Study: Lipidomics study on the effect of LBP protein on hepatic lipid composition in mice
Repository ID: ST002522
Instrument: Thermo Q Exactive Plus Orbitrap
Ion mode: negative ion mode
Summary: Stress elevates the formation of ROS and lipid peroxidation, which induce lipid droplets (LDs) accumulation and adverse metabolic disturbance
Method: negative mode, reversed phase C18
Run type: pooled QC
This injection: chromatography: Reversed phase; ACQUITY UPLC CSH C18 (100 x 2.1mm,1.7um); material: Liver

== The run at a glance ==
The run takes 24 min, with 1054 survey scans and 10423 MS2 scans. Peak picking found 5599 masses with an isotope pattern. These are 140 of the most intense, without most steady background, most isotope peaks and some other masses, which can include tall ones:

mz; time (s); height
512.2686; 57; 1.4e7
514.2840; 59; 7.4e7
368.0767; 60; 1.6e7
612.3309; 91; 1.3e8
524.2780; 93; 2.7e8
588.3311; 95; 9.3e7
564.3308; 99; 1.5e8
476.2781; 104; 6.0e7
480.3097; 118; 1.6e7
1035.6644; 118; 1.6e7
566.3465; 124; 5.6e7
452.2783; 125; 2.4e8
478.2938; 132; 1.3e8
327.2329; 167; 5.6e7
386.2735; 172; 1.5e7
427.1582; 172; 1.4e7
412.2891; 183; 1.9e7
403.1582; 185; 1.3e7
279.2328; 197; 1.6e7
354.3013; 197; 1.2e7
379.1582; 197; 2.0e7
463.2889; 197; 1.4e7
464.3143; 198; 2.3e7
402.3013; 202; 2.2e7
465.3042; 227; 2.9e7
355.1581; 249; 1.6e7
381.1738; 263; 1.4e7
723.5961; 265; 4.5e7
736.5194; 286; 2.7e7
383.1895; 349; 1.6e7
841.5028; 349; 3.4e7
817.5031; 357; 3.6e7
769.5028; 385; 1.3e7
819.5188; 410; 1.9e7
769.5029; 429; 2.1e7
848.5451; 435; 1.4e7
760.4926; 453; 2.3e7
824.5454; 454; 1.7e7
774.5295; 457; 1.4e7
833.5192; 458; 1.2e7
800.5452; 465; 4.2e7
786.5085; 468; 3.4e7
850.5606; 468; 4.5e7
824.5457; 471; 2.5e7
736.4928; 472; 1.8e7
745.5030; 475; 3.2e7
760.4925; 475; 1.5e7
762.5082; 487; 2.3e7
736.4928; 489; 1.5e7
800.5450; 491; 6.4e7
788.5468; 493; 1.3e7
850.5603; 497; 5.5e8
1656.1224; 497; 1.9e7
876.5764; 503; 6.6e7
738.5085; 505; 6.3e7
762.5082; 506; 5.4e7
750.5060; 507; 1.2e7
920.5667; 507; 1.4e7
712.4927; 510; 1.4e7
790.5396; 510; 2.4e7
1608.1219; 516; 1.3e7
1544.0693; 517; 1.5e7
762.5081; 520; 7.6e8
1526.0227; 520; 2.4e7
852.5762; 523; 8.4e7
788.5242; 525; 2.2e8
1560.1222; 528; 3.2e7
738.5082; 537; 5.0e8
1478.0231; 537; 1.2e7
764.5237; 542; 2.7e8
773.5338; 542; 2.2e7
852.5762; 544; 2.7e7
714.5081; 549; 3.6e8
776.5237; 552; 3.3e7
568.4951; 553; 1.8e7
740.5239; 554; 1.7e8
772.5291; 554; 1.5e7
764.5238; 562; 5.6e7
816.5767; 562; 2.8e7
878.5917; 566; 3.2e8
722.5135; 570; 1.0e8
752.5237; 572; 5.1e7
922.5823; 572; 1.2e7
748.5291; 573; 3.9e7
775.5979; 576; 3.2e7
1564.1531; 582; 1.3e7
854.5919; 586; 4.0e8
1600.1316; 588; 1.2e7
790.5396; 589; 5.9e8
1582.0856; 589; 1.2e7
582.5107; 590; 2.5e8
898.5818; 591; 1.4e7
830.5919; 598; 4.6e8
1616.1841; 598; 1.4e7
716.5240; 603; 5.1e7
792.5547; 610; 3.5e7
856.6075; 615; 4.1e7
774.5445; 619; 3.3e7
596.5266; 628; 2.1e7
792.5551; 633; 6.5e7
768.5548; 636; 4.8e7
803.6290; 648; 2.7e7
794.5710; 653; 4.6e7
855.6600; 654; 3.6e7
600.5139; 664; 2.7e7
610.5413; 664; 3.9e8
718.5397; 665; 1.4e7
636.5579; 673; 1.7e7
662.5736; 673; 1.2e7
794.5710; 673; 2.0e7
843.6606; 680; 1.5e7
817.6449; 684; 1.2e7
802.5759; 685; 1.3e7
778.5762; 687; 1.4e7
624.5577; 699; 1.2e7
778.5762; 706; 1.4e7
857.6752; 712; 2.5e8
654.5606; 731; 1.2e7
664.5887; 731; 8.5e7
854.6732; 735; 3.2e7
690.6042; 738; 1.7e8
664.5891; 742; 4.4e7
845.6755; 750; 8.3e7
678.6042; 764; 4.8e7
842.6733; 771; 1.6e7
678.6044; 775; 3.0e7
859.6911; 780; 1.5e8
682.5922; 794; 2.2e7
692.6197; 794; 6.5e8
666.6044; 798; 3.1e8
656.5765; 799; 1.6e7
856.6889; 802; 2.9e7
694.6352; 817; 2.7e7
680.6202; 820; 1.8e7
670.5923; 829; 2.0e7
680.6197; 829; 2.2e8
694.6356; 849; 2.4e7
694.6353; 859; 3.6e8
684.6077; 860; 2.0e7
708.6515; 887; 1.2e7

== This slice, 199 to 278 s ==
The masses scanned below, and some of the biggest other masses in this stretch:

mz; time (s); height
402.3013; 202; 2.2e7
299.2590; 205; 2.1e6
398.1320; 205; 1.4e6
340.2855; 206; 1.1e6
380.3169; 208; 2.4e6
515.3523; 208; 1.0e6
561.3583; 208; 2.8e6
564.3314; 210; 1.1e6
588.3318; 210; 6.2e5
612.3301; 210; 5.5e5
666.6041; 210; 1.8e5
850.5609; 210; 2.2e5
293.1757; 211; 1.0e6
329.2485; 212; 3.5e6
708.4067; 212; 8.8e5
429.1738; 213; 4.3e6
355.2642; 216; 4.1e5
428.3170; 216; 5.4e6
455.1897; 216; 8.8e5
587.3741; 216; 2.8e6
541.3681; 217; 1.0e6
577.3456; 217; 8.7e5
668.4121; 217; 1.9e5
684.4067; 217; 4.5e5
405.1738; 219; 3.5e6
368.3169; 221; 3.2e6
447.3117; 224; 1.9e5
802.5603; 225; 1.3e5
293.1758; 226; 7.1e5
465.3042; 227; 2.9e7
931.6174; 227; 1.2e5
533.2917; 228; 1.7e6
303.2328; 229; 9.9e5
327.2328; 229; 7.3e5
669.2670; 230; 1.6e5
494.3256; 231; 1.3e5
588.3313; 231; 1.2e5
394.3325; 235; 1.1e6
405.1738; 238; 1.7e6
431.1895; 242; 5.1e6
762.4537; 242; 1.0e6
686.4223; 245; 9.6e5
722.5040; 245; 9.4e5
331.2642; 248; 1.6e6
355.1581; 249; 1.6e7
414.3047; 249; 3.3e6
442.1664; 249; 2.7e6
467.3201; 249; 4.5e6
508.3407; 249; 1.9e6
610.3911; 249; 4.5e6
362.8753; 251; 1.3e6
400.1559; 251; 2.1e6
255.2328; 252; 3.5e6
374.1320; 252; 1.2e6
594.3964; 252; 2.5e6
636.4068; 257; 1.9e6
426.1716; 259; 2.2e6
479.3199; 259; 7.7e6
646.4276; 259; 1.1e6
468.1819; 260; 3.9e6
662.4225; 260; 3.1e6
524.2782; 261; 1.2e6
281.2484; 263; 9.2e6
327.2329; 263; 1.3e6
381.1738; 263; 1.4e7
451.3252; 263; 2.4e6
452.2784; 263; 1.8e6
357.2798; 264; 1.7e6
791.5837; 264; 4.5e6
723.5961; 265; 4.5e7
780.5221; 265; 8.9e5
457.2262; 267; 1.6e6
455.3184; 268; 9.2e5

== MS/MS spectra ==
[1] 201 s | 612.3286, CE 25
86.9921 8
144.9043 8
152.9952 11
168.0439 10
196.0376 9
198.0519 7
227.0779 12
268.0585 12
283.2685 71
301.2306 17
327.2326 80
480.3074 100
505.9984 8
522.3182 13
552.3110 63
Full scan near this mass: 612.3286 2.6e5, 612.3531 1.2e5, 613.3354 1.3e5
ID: Fragments are those of a lysophosphatidylcholine. Mass fits LPC 22:6, C30H50NO7P, as [M+HCOO]-.
Peak formulas, by exact mass:
- 152.9952 C3H6O5P-
- 168.0439 C4H11NO4P-
- 196.0376 C5H11NO5P-
- 268.0585 C8H15NO7P-
- 327.2326 C22H31O2-

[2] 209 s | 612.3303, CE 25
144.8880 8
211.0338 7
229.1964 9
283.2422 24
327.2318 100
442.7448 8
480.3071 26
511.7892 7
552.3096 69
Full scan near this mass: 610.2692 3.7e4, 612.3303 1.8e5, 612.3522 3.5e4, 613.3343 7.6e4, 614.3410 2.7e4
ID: Lipid: LPC 22:6 (C30H50NO7P, [M+HCOO]-).
Peak formulas, by exact mass:
- 229.1964 C17H25-
- 283.2422 C21H31-
- 327.2318 C22H31O2-
- 552.3096 C29H47NO7P- (C2H4O2 lost)

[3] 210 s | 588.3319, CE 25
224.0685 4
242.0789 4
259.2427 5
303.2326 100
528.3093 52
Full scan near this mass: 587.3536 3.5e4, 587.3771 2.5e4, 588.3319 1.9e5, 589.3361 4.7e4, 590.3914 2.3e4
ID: [M+HCOO]- of LPC 20:4, C28H50NO7P (rule-based lipid annotation). The chain is known only by its carbons and double bonds.
Peak formulas, by exact mass:
- 224.0685 C7H15NO5P-
- 242.0789 C7H17NO6P-
- 259.2427 C19H31-
- 303.2326 C20H31O2-
- 528.3093 C27H47NO7P- (C2H4O2 lost)

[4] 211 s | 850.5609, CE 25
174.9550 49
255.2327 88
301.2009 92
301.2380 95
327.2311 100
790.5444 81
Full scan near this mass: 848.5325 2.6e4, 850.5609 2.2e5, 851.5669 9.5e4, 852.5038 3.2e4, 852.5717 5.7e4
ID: Lipid PC 38:6 (C46H80NO8P, [M+HCOO]-); chains and positions are not fixed.
Peak formulas, by exact mass:
- 255.2327 C16H31O2-
- 301.2009 C16H29O5-
- 301.2380 C17H33O4-
- 327.2311 C15H36O5P-

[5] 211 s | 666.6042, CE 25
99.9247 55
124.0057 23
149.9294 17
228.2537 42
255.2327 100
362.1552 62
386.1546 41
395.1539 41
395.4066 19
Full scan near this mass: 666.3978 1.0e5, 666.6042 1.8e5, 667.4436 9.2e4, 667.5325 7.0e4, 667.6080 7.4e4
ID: Tentative composition C41H80NO5-.

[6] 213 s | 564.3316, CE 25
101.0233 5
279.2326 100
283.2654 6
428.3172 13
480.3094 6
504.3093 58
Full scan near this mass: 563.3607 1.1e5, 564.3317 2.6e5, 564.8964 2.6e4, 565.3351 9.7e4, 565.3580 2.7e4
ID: [M+HCOO]- of LPC 18:2, C26H50NO7P (rule-based lipid annotation). The chain is known only by its carbons and double bonds.
Peak formulas, by exact mass:
- 279.2326 C18H31O2-
- 480.3094 C23H47NO7P- (C4H4O2 lost)
- 504.3093 C25H47NO7P- (C2H4O2 lost)

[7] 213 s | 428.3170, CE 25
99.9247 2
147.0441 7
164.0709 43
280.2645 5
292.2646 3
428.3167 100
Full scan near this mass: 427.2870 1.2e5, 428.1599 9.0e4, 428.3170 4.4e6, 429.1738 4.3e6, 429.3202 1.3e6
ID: Tentatively the lipid FA 18:1 amide of phenylalanine (C27H43NO3, [M-H]-).
Peak formulas, by exact mass:
- 147.0441 C9H7O2-
- 164.0709 C9H10NO2-
- 280.2645 C18H34NO-
- 292.2646 C19H34NO-
- 428.3167 precursor

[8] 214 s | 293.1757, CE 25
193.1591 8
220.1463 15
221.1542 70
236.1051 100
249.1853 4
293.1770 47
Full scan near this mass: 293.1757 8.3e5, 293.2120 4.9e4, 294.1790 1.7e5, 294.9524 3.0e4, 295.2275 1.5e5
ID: Composition C17H25O4-; not identified further.
Peak formulas, by exact mass:
- 193.1591 C13H21O-
- 220.1463 C14H20O2-•
- 221.1542 C14H21O2- (C3H4O2 lost)
- 236.1051 C13H16O4-•
- 249.1853 C16H25O2- (CO2 lost)
- 293.1770 precursor

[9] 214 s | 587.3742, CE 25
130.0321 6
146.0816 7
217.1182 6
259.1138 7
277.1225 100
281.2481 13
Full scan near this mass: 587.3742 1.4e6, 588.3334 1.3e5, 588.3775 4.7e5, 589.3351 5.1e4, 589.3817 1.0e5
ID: Tentative composition C30H55N2O7S-.
Peak formulas, by exact mass:
- 146.0816 C6H12NO3-
- 281.2481 C18H33O2-

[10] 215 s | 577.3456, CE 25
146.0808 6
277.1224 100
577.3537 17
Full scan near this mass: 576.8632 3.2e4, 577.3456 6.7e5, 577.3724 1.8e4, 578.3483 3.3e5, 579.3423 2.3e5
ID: Comes out with scan 9, and the two masses fit one molecule, C29H54N2O5S, as [M+HCOO]- there and [M+Cl]- here. So this ion is probably C29H54ClN2O5S-.

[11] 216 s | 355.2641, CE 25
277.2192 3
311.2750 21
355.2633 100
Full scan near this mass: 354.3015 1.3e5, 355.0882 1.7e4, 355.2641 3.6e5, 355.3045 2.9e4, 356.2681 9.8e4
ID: Likely formula C24H36O2 ([M-H]-, ion C24H35O2-). A better scan would help confirm this.
Peak formulas, by exact mass:
- 311.2750 C23H35- (CO2 lost)
- 355.2633 precursor

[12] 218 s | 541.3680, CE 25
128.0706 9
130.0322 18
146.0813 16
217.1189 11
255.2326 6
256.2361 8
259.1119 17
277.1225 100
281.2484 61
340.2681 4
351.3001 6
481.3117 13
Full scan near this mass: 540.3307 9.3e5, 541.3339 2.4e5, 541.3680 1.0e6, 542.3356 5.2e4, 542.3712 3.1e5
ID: Comes out with scan 10, and together they fit one molecule, C29H54N2O5S, as [M+Cl]- there and [M-H]- here. So this ion is probably C29H53N2O5S-.
Peak formulas, by exact mass:
- 128.0706 C6H10NO2-
- 130.0322 C5H8NOS-
- 146.0813 C6H12NO3-
- 217.1189 C9H17N2O4-
- 255.2326 C16H31O2-
- 281.2484 C18H33O2-
- 340.2681 C20H38NOS-

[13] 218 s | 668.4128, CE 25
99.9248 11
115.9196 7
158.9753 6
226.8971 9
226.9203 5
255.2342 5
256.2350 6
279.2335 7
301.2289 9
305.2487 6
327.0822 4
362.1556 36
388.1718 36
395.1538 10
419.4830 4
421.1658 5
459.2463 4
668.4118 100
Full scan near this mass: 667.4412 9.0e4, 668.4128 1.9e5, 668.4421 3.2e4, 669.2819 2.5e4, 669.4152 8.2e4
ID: Candidate ion formulas, none certain: C34H58N3O10- 0.51. Top candidate: [M-H]- of C34H59N3O10. If C34H58N3O10-: fragments: 388.1718 C16H26N3O8-, 305.2487 C20H33O2-, 301.2289 C19H29N2O-, 279.2335 C18H31O2-.

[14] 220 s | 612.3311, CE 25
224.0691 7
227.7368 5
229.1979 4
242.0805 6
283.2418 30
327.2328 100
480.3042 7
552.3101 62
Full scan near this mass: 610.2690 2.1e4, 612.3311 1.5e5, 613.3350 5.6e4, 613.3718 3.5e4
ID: LPC 22:6, C30H50NO7P, [M+HCOO]-; lysophosphatidylcholine by its class-specific fragments. The chain is known only by its carbons and double bonds.
Peak formulas, by exact mass:
- 224.0691 C7H15NO5P-
- 242.0805 C7H17NO6P-
- 327.2328 C22H31O2-
- 552.3101 C29H47NO7P- (C2H4O2 lost)

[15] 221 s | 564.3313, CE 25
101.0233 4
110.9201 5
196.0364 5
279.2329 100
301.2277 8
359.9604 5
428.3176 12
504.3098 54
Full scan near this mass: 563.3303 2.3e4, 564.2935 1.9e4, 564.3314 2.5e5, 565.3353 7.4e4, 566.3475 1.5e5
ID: [M+HCOO]- of LPC 18:2, C26H50NO7P (rule-based lipid annotation).
Peak formulas, by exact mass:
- 279.2329 C18H31O2-
- 504.3098 C25H47NO7P- (C2H4O2 lost)

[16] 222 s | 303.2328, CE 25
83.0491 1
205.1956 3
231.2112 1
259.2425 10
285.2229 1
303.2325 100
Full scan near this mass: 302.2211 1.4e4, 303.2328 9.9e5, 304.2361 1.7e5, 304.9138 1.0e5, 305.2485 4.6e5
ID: Composition C20H31O2-; not identified further.
Peak formulas, by exact mass:
- 205.1956 C15H25- (C5H6O2 lost)
- 231.2112 C17H27- (C3H4O2 lost)
- 259.2425 C19H31- (CO2 lost)
- 285.2229 C20H29O- (H2O lost)
- 303.2325 precursor

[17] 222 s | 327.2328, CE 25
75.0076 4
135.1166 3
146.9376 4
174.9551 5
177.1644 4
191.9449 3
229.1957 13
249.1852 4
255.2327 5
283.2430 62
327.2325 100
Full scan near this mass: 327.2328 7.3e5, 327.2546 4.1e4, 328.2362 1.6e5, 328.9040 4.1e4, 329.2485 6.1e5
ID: Composition C22H31O2-; not identified further. May be an in-source fragment.
Peak formulas, by exact mass:
- 177.1644 C13H21-
- 229.1957 C17H25- (C5H6O2 lost)
- 249.1852 C16H25O2- (C6H6 lost)
- 283.2430 C21H31- (CO2 lost)
- 327.2325 precursor

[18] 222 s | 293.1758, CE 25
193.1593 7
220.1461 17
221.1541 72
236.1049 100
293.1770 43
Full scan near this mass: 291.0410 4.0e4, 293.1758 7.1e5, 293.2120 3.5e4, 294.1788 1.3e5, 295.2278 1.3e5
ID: Composition C17H25O4-; not identified further.
Peak formulas, by exact mass:
- 193.1593 C13H21O-
- 220.1461 C14H20O2-•
- 221.1541 C14H21O2- (C3H4O2 lost)
- 236.1049 C13H16O4-•
- 293.1770 precursor

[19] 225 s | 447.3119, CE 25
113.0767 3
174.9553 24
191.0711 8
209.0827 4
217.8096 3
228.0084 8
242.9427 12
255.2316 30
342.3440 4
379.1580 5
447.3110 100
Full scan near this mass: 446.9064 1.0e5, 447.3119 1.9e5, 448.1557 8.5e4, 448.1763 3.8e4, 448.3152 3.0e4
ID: Tentative composition C27H43O5-.

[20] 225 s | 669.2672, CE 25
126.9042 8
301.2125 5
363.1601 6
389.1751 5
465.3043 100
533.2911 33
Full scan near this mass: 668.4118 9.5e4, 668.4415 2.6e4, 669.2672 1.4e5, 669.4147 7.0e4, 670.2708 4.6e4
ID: Candidate ion formulas, none certain: C34H41N2O12- 0.46.

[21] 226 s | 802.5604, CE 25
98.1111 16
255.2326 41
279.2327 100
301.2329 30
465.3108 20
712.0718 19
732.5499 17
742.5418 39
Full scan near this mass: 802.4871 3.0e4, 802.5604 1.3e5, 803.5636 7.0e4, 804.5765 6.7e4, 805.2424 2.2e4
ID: Level 3: PC 16:0_18:2 | C42H80NO8P | [M+HCOO]-.
Peak formulas, by exact mass:
- 255.2326 C16H31O2-
- 279.2327 C18H31O2-

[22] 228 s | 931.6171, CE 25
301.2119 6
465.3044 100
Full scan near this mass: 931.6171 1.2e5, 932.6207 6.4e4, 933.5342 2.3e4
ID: Tentative composition C54H91O8S2-. Another ion of the same compound would help confirm this.
Peak formulas, by exact mass:
- 465.3044 C27H45O4S-

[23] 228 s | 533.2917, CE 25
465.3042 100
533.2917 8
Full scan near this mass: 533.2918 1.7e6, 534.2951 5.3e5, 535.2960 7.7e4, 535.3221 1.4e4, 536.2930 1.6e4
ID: Likely formula C27H46O4S ([M-H+HCOONa]-, ion C28H46NaO6S-). Another ion of the same compound would help confirm this.
Peak formulas, by exact mass:
- 465.3042 C27H45O4S- (CHNaO2 lost)
- 533.2917 precursor

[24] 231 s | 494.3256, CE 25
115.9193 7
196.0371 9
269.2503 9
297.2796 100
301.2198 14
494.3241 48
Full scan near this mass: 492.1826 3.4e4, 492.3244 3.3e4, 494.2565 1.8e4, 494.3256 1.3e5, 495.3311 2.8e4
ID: Fragments are those of a lysophosphatidylethanolamine. Mass fits LPE 19:0, C24H50NO7P, as [M-H]-. Branching and the place of the chain on the backbone are not determined.
Peak formulas, by exact mass:
- 196.0371 C5H11NO5P-
- 297.2796 C19H37O2-
- 494.3241 precursor

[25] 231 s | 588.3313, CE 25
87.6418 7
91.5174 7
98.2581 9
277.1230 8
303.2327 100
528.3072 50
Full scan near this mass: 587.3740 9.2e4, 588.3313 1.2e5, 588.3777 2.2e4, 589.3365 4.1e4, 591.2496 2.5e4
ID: Tentatively the lipid LPC 20:4 (C28H50NO7P, [M+HCOO]-).
Peak formulas, by exact mass:
- 277.1230 C19H17O2-
- 303.2327 C20H31O2-

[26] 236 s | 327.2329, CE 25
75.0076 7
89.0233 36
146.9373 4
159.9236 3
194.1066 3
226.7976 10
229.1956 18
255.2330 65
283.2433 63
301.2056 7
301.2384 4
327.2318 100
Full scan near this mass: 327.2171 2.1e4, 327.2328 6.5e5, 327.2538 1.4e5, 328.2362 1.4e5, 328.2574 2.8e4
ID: Composition C22H31O2-; not identified further. May be an in-source fragment.

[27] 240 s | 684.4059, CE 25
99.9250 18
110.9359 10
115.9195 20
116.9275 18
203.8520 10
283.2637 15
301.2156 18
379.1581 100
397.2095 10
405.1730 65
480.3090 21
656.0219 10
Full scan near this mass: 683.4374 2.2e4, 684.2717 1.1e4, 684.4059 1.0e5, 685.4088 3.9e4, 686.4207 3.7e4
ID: Ion C36H52F2N7O4-; neutral C36H53F2N7O4, RDBE 13; structure open.
Peak formulas, by exact mass:
- 283.2637 C18H35O2-
- 301.2156 C13H26FN6O-
- 397.2095 C24H27F2N2O-

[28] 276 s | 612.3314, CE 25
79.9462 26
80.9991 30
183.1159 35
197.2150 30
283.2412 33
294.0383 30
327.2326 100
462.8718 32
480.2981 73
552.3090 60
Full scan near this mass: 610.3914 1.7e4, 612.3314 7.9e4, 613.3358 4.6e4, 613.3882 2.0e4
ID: Fragments are those of a lysophosphatidylcholine. Mass fits LPC 22:6, C30H50NO7P, as [M+HCOO]-. The chain is known only by its carbons and double bonds.
Peak formulas, by exact mass:
- 80.9991 C4HO2-
- 183.1159 C7H20O3P-
- 294.0383 C9H13NO8P-
- 327.2326 C22H31O2-
- 552.3090 C29H47NO7P- (C2H4O2 lost)

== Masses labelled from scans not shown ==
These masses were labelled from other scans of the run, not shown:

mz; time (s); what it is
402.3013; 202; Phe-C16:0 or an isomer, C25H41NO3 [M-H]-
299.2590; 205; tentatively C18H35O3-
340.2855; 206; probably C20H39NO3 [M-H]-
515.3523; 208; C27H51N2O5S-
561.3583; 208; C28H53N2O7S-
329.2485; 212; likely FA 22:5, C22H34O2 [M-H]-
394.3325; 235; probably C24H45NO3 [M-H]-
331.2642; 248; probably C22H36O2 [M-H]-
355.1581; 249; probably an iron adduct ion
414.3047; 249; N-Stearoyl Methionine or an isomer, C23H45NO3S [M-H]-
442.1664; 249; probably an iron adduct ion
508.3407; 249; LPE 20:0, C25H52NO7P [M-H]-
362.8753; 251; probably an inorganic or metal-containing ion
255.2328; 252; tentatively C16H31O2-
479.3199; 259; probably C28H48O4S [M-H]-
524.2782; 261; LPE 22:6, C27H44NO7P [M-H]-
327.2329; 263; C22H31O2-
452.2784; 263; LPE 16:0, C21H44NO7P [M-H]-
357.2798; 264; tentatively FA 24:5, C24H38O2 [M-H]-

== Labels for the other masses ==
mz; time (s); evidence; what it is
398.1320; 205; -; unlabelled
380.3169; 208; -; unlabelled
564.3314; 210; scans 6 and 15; LPC 18:2, C26H50NO7P [M+HCOO]-
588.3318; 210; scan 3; LPC 20:4, C28H50NO7P [M+HCOO]-
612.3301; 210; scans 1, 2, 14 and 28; LPC 22:6, C30H50NO7P [M+HCOO]-
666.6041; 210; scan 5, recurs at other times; tentatively C41H80NO5- (perhaps background, or a peak's tail)
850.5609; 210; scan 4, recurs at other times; PC 38:6, C46H80NO8P [M+HCOO]- (perhaps background, or a peak's tail)
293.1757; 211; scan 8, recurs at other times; C17H25O4- (perhaps background, or a peak's tail)
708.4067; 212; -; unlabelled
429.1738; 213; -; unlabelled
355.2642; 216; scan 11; probably C24H36O2 [M-H]-
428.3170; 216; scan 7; tentatively FA 18:1 amide of phenylalanine, C27H43NO3 [M-H]-
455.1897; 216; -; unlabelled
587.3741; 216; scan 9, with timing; probably [M+HCOO]- of the molecule that gives 541.3681 (C29H54N2O5S)
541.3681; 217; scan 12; probably C29H54N2O5S [M-H]-
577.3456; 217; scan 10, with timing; probably [M+Cl]- of the molecule that gives 541.3681 (C29H54N2O5S)
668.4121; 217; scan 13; unlabelled
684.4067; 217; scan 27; C36H52F2N7O4-
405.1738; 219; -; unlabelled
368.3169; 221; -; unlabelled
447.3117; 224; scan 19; tentatively C27H43O5-
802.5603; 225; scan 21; PC 16:0_18:2, C42H80NO8P [M+HCOO]-
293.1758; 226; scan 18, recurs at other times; C17H25O4- (perhaps background, or a peak's tail)
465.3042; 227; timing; probably [M-H]- of the molecule that gives 533.2917 (C27H46O4S)
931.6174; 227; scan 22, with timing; probably [2M-H]- of the molecule that gives 533.2917 (C27H46O4S)
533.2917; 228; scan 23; probably C27H46O4S [M-H+HCOONa]-
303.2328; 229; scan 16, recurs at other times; C20H31O2- (perhaps background, or a peak's tail)
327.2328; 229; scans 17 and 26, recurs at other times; C22H31O2- (perhaps background, or a peak's tail)
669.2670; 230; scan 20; unlabelled
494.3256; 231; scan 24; LPE 19:0, C24H50NO7P [M-H]-
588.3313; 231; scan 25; tentatively LPC 20:4, C28H50NO7P [M+HCOO]-
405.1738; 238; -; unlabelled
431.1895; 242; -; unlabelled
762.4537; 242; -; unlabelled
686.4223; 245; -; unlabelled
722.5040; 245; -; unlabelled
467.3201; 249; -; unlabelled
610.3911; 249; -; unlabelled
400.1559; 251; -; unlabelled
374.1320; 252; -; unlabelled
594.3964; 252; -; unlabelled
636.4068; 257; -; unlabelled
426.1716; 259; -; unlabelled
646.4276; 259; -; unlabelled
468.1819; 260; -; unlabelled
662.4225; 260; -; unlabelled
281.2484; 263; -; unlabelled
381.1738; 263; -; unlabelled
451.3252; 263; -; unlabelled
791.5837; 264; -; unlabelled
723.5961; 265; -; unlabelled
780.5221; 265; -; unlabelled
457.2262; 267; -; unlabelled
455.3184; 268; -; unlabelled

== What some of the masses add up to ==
- At 217 s, 3 masses probably come from one molecule, C29H54N2O5S: 541.3681 [M-H]-, 587.3741 [M+HCOO]- and 577.3456 [M+Cl]-.
- At 228 s, 3 masses probably come from one molecule, C27H46O4S: 533.2917 [M-H+HCOONa]-, 465.3042 [M-H]- and 931.6174 [2M-H]-.